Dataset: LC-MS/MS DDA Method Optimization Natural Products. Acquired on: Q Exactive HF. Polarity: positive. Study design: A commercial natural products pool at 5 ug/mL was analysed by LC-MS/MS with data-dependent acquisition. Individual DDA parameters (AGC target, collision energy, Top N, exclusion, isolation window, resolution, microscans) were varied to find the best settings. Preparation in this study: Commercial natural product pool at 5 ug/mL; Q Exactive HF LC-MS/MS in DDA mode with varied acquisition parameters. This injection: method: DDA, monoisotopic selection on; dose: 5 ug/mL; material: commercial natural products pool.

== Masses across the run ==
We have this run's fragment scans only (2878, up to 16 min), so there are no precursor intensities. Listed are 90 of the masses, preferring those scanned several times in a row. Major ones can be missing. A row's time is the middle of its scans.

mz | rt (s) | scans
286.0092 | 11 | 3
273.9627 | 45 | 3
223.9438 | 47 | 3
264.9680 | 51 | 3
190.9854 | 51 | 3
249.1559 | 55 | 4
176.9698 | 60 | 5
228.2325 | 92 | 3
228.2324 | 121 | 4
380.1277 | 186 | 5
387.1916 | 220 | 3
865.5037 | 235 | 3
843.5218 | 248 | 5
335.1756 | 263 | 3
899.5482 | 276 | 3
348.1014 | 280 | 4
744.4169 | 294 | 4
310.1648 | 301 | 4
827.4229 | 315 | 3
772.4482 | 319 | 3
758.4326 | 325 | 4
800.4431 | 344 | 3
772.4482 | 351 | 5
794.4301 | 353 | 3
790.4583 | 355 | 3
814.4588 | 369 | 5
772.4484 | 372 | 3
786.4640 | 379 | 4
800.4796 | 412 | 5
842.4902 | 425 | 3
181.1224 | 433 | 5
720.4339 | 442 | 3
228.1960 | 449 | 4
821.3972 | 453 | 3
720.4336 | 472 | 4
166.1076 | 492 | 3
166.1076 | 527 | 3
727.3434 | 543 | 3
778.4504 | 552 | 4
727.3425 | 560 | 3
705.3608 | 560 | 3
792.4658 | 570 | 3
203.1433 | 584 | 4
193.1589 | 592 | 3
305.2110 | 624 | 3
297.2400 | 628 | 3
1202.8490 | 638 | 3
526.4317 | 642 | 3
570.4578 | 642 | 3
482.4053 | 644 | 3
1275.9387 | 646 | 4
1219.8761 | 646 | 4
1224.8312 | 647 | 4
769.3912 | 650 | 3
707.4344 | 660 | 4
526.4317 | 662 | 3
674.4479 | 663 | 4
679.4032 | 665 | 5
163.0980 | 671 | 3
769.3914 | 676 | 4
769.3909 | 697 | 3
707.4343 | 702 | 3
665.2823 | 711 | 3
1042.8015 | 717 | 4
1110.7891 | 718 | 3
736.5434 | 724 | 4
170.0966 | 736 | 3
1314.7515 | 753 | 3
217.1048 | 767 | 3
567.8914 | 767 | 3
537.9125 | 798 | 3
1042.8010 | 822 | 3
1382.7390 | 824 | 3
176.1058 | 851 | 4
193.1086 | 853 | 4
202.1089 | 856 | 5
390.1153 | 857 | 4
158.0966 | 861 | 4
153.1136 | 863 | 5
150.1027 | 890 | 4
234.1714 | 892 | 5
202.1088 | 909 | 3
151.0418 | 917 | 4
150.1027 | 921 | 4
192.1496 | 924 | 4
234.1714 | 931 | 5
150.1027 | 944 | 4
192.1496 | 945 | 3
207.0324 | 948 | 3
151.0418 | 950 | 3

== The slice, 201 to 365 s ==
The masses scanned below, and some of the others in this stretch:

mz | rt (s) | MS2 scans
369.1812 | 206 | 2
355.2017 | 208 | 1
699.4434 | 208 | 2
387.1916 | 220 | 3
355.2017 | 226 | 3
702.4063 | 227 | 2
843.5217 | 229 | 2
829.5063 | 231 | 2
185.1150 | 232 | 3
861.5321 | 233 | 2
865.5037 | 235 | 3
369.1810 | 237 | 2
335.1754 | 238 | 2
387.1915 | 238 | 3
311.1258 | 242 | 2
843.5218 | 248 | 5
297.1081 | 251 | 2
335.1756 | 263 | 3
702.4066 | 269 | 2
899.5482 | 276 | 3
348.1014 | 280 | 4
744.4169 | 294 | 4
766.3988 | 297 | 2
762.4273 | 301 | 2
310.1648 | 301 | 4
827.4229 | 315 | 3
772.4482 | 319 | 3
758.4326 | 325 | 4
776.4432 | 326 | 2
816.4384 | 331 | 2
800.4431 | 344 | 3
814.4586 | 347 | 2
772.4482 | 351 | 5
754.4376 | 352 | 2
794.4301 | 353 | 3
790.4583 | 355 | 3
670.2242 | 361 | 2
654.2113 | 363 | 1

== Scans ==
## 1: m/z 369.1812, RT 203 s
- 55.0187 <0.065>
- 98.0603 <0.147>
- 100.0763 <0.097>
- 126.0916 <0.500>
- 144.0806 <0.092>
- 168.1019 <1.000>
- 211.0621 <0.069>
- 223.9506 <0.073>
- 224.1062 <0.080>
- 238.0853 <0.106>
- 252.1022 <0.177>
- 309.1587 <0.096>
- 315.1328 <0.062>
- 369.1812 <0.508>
Ion formula C21H25N2O4+; adduct and structure open. (p = 0.99).
Fragment ions:
- 369.1812 = C21H25N2O4+ precursor
- 252.1022 = C16H14NO2+
- 168.1019 = C9H14NO2+
- 144.0806 = C10H10N+
- 126.0916 = C7H12NO+
- 100.0763 = C5H10NO+
- 98.0603 = C5H8NO+
- 55.0187 = C3H3O+

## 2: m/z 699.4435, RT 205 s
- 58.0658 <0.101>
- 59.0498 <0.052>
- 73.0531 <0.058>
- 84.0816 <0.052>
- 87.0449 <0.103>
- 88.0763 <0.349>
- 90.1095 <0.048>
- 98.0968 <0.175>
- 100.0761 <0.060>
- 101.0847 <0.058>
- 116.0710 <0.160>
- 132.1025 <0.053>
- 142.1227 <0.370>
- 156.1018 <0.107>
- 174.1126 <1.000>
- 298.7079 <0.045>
C36H62N2O11, [M+H]+, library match (level 2). SMILES COC1C(O)CC(=O)OC(C)CC=CC=CC(OC2CCC(N(C)C)C(C)O2)C(C)CC(CC=O)C1OC1OC(C)C(O)C(N(C)C)C1O.
Fragment ions:
- 174.1126 = C8H16NO3+ from *C1OC(C)C(O)C(N(C)C)C1O
- 156.1018 = C8H14NO2+
- 142.1227 = C8H16NO+ from *C1CCC(N(C)C)C(C)O1
- 132.1025 = C6H14NO2+
- 116.0710 = C5H10NO2+
- 100.0761 = C5H10NO+
- 98.0968 = C6H12N+
- 88.0763 = C4H10NO+
- 84.0816 = C5H10N+

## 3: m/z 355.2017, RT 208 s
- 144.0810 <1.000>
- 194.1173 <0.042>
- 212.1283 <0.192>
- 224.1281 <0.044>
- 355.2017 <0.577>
Yohimbine, C21H26N2O3, [M+H]+, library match (level 2). SMILES COC(=O)C1C(O)CCC2CN3CCc4c([nH]c5ccccc45)C3CC21.
Fragment ions:
- 355.2017 = C21H27N2O3+ precursor
- 224.1281 = C12H18NO3+
- 212.1283 = C11H18NO3+
- 194.1173 = C11H16NO2+
- 144.0810 = C10H10N+

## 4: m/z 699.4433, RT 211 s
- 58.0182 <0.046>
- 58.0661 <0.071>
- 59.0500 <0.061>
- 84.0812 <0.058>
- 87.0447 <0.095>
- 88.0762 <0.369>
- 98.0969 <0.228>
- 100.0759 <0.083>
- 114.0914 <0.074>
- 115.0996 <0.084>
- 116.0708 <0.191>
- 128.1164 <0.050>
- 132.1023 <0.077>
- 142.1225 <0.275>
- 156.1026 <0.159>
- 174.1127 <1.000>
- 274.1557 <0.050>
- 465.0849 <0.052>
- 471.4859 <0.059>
Level 2: C36H62N2O11 | [M+H]+ | COC1C(O)CC(=O)OC(C)CC=CC=CC(OC2CCC(N(C)C)C(C)O2)C(C)CC(CC=O)C1OC1OC(C)C(O)C(N(C)C)C1O.
Fragment ions:
- 174.1127 = C8H16NO3+ from *C1OC(C)C(O)C(N(C)C)C1O
- 156.1026 = C8H14NO2+
- 142.1225 = C8H16NO+ from *C1CCC(N(C)C)C(C)O1
- 132.1023 = C6H14NO2+
- 116.0708 = C5H10NO2+
- 114.0914 = C6H12NO+
- 100.0759 = C5H10NO+
- 98.0969 = C6H12N+
- 88.0762 = C4H10NO+
- 84.0812 = C5H10N+

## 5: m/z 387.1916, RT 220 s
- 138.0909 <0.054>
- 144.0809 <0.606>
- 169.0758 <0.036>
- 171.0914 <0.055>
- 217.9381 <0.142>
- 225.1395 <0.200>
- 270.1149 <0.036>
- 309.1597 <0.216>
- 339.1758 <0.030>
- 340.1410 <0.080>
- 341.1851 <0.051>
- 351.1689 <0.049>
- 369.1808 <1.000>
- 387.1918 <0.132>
C21H27N2O5+; most likely C21H26N2O5 as [M+H]+. No structure assigned. (p = 0.98).
Fragment ions:
- 387.1918 = C21H27N2O5+ precursor
- 369.1808 = C21H25N2O4+
- 309.1597 = C19H21N2O2+
- 225.1395 = C15H17N2+
- 171.0914 = C11H11N2+
- 144.0809 = C10H10N+
- 138.0909 = C8H12NO+

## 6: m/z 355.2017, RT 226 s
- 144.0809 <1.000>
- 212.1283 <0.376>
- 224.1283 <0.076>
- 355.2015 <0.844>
Yohimbine, C21H26N2O3, [M+H]+, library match (level 2). SMILES COC(=O)C1C(O)CCC2CN3CCc4c([nH]c5ccccc45)C3CC21.
Fragment ions:
- 355.2015 = C21H27N2O3+ precursor
- 224.1283 = C12H18NO3+
- 212.1283 = C11H18NO3+
- 144.0809 = C10H10N+

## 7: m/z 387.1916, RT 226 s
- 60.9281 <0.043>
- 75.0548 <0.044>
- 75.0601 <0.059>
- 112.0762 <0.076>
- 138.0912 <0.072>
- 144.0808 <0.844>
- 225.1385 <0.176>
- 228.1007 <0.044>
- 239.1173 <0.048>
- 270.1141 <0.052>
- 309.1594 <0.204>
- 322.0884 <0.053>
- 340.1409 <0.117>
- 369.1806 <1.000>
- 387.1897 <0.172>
C21H27N2O5+; most likely C21H26N2O5 as [M+H]+. No structure assigned. (p = 0.98).
Fragment ions:
- 387.1897 = C21H27N2O5+ precursor
- 369.1806 = C21H25N2O4+
- 309.1594 = C19H21N2O2+
- 239.1173 = C15H15N2O+
- 225.1385 = C15H17N2+
- 144.0808 = C10H10N+
- 138.0912 = C8H12NO+
- 112.0762 = C6H10NO+
- 75.0548 = C2H7N2O+

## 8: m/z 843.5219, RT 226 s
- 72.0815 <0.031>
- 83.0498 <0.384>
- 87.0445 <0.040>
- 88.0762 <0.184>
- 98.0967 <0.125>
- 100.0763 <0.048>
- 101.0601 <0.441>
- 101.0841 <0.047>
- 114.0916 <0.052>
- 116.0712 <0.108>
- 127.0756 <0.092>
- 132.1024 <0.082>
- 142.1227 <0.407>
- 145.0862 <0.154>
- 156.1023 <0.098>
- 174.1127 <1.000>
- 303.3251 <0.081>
[M+H]+, C43H74N2O14, COC1C(O)CC(=O)OC(C)CC=CC=CC(OC2CCC(N(C)C)C(C)O2)C(C)CC(CC=O)C1OC1OC(C)C(OC2CC(C)(O)C(O)C(C)O2)C(N(C)C)C1O, Spiramycin [level 2].
Fragment ions:
- 174.1127 = C8H16NO3+
- 156.1023 = C8H14NO2+
- 145.0862 = C7H13O3+ from *C1CC(C)(O)C(O)C(C)O1
- 142.1227 = C8H16NO+ from *C1CCC(N(C)C)C(C)O1
- 132.1024 = C6H14NO2+
- 127.0756 = C7H11O2+
- 116.0712 = C5H10NO2+
- 114.0916 = C6H12NO+
- 101.0601 = C5H9O2+
- 100.0763 = C5H10NO+
- 98.0967 = C6H12N+
- 88.0762 = C4H10NO+
- 87.0445 = C4H7O2+
- 83.0498 = C5H7O+

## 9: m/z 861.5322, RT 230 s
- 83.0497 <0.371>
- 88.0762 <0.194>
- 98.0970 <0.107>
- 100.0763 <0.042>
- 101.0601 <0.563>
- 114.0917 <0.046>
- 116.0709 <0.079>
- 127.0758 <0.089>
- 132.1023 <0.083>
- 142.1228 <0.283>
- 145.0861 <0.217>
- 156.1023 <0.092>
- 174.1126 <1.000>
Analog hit: Spiramycin | COC1C(O)CC(=O)OC(C)CC=CC=CC(OC2CCC(N(C)C)C(C)O2)C(C)CC(CC=O)C1OC1OC(C)C(OC2CC(C)(O)C(O)C(C)O2)C(N(C)C)C1O | [M+H]+ | delta +18.0106 | +H2O. 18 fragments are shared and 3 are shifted. Ion formula C43H77N2O15+. Likely change: water added: a hydrated form, or a less dehydrated ion of the same compound. Treat the relationship as a lead only.
Fragment ions:
- 174.1126 = C8H16NO3+
- 156.1023 = C8H14NO2+
- 145.0861 = C7H13O3+
- 142.1228 = C8H16NO+
- 132.1023 = C6H14NO2+
- 127.0758 = C7H11O2+
- 116.0709 = C5H10NO2+
- 114.0917 = C6H12NO+
- 101.0601 = C5H9O2+
- 100.0763 = C5H10NO+
- 98.0970 = C6H12N+
- 88.0762 = C4H10NO+
- 83.0497 = C5H7O+

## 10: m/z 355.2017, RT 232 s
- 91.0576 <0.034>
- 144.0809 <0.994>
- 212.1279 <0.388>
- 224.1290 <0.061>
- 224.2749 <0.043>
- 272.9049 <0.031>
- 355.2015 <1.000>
Ion formula C21H27N2O3+; adduct and structure open. (p = 1.00).
Fragment ions:
- 355.2015 = C21H27N2O3+ precursor
- 224.1290 = C12H18NO3+
- 212.1279 = C11H18NO3+
- 144.0809 = C10H10N+

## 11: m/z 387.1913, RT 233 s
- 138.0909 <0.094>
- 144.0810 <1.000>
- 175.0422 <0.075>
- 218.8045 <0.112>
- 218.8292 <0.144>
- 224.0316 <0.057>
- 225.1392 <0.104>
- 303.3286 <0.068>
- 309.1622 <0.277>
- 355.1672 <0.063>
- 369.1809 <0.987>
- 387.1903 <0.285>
C21H27N2O5+; most likely C21H26N2O5 as [M+H]+. No structure assigned. (p = 0.96).
Fragment ions:
- 387.1903 = C21H27N2O5+ precursor
- 369.1809 = C21H25N2O4+
- 225.1392 = C15H17N2+
- 144.0810 = C10H10N+
- 138.0909 = C8H12NO+

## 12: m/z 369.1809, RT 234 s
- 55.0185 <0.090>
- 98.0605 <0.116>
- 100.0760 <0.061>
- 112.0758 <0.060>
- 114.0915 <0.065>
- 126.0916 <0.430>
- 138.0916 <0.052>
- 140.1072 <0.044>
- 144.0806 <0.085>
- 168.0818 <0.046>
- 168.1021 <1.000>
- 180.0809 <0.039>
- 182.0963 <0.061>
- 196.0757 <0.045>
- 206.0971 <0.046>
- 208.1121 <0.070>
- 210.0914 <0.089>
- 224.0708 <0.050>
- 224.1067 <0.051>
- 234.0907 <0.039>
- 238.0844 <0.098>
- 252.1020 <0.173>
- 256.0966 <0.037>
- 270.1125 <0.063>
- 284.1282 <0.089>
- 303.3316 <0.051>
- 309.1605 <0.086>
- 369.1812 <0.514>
Ion formula C21H25N2O4+; adduct and structure open. (p = 0.99).
Fragment ions:
- 369.1812 = C21H25N2O4+ precursor
- 309.1605 = C19H21N2O2+
- 284.1282 = C17H18NO3+
- 270.1125 = C16H16NO3+
- 252.1020 = C16H14NO2+
- 224.1067 = C15H14NO+
- 224.0708 = C14H10NO2+
- 210.0914 = C14H12NO+
- 208.1121 = C15H14N+
- 206.0971 = C15H12N+
- 196.0757 = C13H10NO+
- 182.0963 = C13H12N+
- 168.1021 = C9H14NO2+
- 168.0818 = C12H10N+
- 144.0806 = C10H10N+
- 140.1072 = C8H14NO+
- 138.0916 = C8H12NO+
- 126.0916 = C7H12NO+
- 114.0915 = C6H12NO+
- 112.0758 = C6H10NO+
- 100.0760 = C5H10NO+
- 98.0605 = C5H8NO+
- 55.0185 = C3H3O+

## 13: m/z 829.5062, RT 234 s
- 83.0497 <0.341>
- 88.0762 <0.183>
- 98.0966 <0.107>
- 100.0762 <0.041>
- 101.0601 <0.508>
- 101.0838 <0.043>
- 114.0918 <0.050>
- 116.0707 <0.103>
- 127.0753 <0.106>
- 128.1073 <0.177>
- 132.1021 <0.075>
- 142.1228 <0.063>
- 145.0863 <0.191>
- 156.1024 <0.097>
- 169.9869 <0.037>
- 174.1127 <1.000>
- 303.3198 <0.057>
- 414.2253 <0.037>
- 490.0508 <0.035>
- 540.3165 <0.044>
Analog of Spiramycin (COC1C(O)CC(=O)OC(C)CC=CC=CC(OC2CCC(N(C)C)C(C)O2)C(C)CC(CC=O)C1OC1OC(C)C(OC2CC(C)(O)C(O)C(C)O2)C(N(C)C)C1O); mass difference -14.0157, -CH2. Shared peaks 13, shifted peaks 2. Formula C42H72N2O14, [M+H]+. Reads as one CH2 fewer (demethylated form or lower homolog). The formula is firmer than the structure.
Fragment ions:
- 540.3165 = C28H46NO9+
- 174.1127 = C8H16NO3+
- 156.1024 = C8H14NO2+
- 145.0863 = C7H13O3+
- 142.1228 = C8H16NO+
- 132.1021 = C6H14NO2+
- 128.1073 = C7H14NO+
- 127.0753 = C7H11O2+
- 116.0707 = C5H10NO2+
- 114.0918 = C6H12NO+
- 101.0601 = C5H9O2+
- 100.0762 = C5H10NO+
- 98.0966 = C6H12N+
- 88.0762 = C4H10NO+
- 83.0497 = C5H7O+

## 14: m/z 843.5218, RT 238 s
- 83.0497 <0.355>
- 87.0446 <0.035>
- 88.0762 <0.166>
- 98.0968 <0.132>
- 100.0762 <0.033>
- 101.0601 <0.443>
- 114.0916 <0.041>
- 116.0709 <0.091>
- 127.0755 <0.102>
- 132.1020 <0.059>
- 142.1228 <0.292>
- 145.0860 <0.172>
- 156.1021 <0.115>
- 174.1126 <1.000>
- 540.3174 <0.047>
C43H74N2O14, seen as [M+H]+. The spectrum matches Spiramycin, COC1C(O)CC(=O)OC(C)CC=CC=CC(OC2CCC(N(C)C)C(C)O2)C(C)CC(CC=O)C1OC1OC(C)C(OC2CC(C)(O)C(O)C(C)O2)C(N(C)C)C1O (MSI level 2).
Fragment ions:
- 540.3174 = C28H46NO9+
- 174.1126 = C8H16NO3+
- 156.1021 = C8H14NO2+
- 145.0860 = C7H13O3+ from *C1CC(C)(O)C(O)C(C)O1
- 142.1228 = C8H16NO+ from *C1CCC(N(C)C)C(C)O1
- 132.1020 = C6H14NO2+
- 127.0755 = C7H11O2+
- 116.0709 = C5H10NO2+
- 114.0916 = C6H12NO+
- 101.0601 = C5H9O2+
- 100.0762 = C5H10NO+
- 98.0968 = C6H12N+
- 88.0762 = C4H10NO+
- 87.0446 = C4H7O2+
- 83.0497 = C5H7O+

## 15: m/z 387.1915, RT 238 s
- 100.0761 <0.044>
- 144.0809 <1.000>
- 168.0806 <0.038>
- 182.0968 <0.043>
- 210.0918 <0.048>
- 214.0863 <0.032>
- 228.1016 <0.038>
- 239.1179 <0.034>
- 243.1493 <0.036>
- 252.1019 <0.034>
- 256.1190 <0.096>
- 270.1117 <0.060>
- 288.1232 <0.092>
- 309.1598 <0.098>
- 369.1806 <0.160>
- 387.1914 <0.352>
C21H27N2O5+; most likely C21H26N2O5 as [M+H]+. No structure assigned. (p = 0.98).
Fragment ions:
- 387.1914 = C21H27N2O5+ precursor
- 369.1806 = C21H25N2O4+
- 309.1598 = C19H21N2O2+
- 288.1232 = C16H18NO4+
- 256.1190 = C12H18NO5+
- 210.0918 = C14H12NO+
- 182.0968 = C13H12N+
- 144.0809 = C10H10N+
- 100.0761 = C5H10NO+

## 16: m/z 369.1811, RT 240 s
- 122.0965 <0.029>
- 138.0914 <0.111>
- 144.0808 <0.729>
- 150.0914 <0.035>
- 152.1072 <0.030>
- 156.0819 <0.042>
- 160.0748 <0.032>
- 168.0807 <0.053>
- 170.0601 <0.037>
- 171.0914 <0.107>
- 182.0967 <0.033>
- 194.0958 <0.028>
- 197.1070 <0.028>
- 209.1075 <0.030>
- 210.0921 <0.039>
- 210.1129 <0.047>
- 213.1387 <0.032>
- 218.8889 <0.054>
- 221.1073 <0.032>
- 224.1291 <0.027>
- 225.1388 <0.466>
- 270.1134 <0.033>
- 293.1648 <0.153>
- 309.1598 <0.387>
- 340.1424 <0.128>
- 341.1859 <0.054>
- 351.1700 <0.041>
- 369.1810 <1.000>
Ion formula C21H25N2O4+; adduct and structure open. (p = 1.00).
Fragment ions:
- 369.1810 = C21H25N2O4+ precursor
- 351.1700 = C21H23N2O3+
- 341.1859 = C20H25N2O3+
- 340.1424 = C19H20N2O4+•
- 309.1598 = C19H21N2O2+
- 293.1648 = C19H21N2O+
- 270.1134 = C16H16NO3+
- 225.1388 = C15H17N2+
- 221.1073 = C15H13N2+
- 213.1387 = C14H17N2+
- 210.1129 = C11H16NO3+
- 210.0921 = C14H12NO+
- 209.1075 = C14H13N2+
- 182.0967 = C13H12N+
- 171.0914 = C11H11N2+
- 170.0601 = C11H8NO+
- 168.0807 = C12H10N+
- 156.0819 = C11H10N+
- 152.1072 = C9H14NO+
- 150.0914 = C9H12NO+
- 144.0808 = C10H10N+
- 138.0914 = C8H12NO+

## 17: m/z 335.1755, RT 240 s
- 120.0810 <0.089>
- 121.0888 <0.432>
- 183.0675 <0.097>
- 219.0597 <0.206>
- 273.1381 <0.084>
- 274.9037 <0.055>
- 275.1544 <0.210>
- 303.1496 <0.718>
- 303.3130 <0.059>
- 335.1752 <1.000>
Ion formula C21H23N2O2+; adduct and structure open. (p = 1.00).
Chance of each structure for C21H22N2O2 [M+H]+:
- C=CC12C=CCN3CCC4(C(=C(C(=O)OC)C1)Nc1ccccc14)C32, p=13%
- other, p=87%
Fragment ions:
- 335.1752 = C21H23N2O2+ precursor
- 303.1496 = C20H19N2O+
- 275.1544 = C19H19N2+
- 273.1381 = C19H17N2+
- 183.0675 = C12H9NO+•
- 121.0888 = C8H11N+•
- 120.0810 = C8H10N+

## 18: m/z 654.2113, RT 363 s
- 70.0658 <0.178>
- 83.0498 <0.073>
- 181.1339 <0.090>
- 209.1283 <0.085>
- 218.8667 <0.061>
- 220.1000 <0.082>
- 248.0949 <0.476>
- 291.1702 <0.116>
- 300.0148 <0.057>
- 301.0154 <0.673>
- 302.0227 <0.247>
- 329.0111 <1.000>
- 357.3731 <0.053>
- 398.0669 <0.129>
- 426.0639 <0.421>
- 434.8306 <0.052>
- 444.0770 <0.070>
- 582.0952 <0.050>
Small ions: 83.0498 C5H7O+. Ranked ion formulas (unconfirmed): C32H36N3O10S+ 0.09. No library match.

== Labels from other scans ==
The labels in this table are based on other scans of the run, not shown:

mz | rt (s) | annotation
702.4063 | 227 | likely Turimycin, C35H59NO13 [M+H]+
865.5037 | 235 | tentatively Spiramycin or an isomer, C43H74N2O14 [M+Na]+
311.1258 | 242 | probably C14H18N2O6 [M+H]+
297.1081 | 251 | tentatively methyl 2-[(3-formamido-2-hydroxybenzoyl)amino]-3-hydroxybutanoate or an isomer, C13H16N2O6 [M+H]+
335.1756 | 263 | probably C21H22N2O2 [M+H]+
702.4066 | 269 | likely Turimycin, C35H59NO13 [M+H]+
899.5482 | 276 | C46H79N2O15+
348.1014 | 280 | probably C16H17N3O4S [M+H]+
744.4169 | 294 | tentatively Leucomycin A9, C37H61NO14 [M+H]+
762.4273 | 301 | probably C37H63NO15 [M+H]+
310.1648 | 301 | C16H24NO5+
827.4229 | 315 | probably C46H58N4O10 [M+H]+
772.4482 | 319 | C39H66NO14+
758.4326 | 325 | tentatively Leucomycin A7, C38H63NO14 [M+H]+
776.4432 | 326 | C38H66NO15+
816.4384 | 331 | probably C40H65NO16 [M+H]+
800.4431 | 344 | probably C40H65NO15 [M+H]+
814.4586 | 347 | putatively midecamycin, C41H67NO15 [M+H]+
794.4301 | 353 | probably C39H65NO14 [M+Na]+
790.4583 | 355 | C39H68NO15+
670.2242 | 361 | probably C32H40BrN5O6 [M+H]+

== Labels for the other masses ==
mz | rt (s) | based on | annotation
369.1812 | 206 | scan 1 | C21H25N2O4+
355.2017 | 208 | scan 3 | putatively Yohimbine, C21H26N2O3 [M+H]+
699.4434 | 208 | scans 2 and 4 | putatively COC1C(O)CC(=O)OC(C)CC=CC=CC(OC2CCC(N(C)C)C(C)O2)C(C)CC(CC=O)C1OC1OC(C)C(O)C(N(C)C)C1O, C36H62N2O11 [M+H]+
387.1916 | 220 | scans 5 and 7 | probably C21H26N2O5 [M+H]+
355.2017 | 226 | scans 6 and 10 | putatively Yohimbine, C21H26N2O3 [M+H]+
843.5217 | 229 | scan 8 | putatively Spiramycin, C43H74N2O14 [M+H]+
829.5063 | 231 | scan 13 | probably C42H72N2O14 [M+H]+
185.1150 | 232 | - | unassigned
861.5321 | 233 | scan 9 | C43H77N2O15+
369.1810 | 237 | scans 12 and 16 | C21H25N2O4+
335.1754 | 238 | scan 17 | C21H23N2O2+
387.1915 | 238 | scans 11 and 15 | probably C21H26N2O5 [M+H]+
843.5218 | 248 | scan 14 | putatively Spiramycin, C43H74N2O14 [M+H]+
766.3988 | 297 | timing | probably [M+Na]+ of the molecule that gives 744.4169 (tentatively Leucomycin A9)
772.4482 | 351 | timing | probably [M+H]+ of the molecule that gives 794.4301 (C39H65NO14)
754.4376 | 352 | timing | probably [M+H-H2O]+ of the molecule that gives 794.4301 (C39H65NO14)
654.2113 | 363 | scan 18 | unassigned

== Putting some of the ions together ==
- At 294 s, 2 masses probably come from one molecule, tentatively Leucomycin A9 (C37H61NO14): 744.4169 [M+H]+ and 766.3988 [M+Na]+.
- At 353 s, 3 masses probably come from one molecule, C39H65NO14: 794.4301 [M+Na]+, 772.4482 [M+H]+ and 754.4376 [M+H-H2O]+.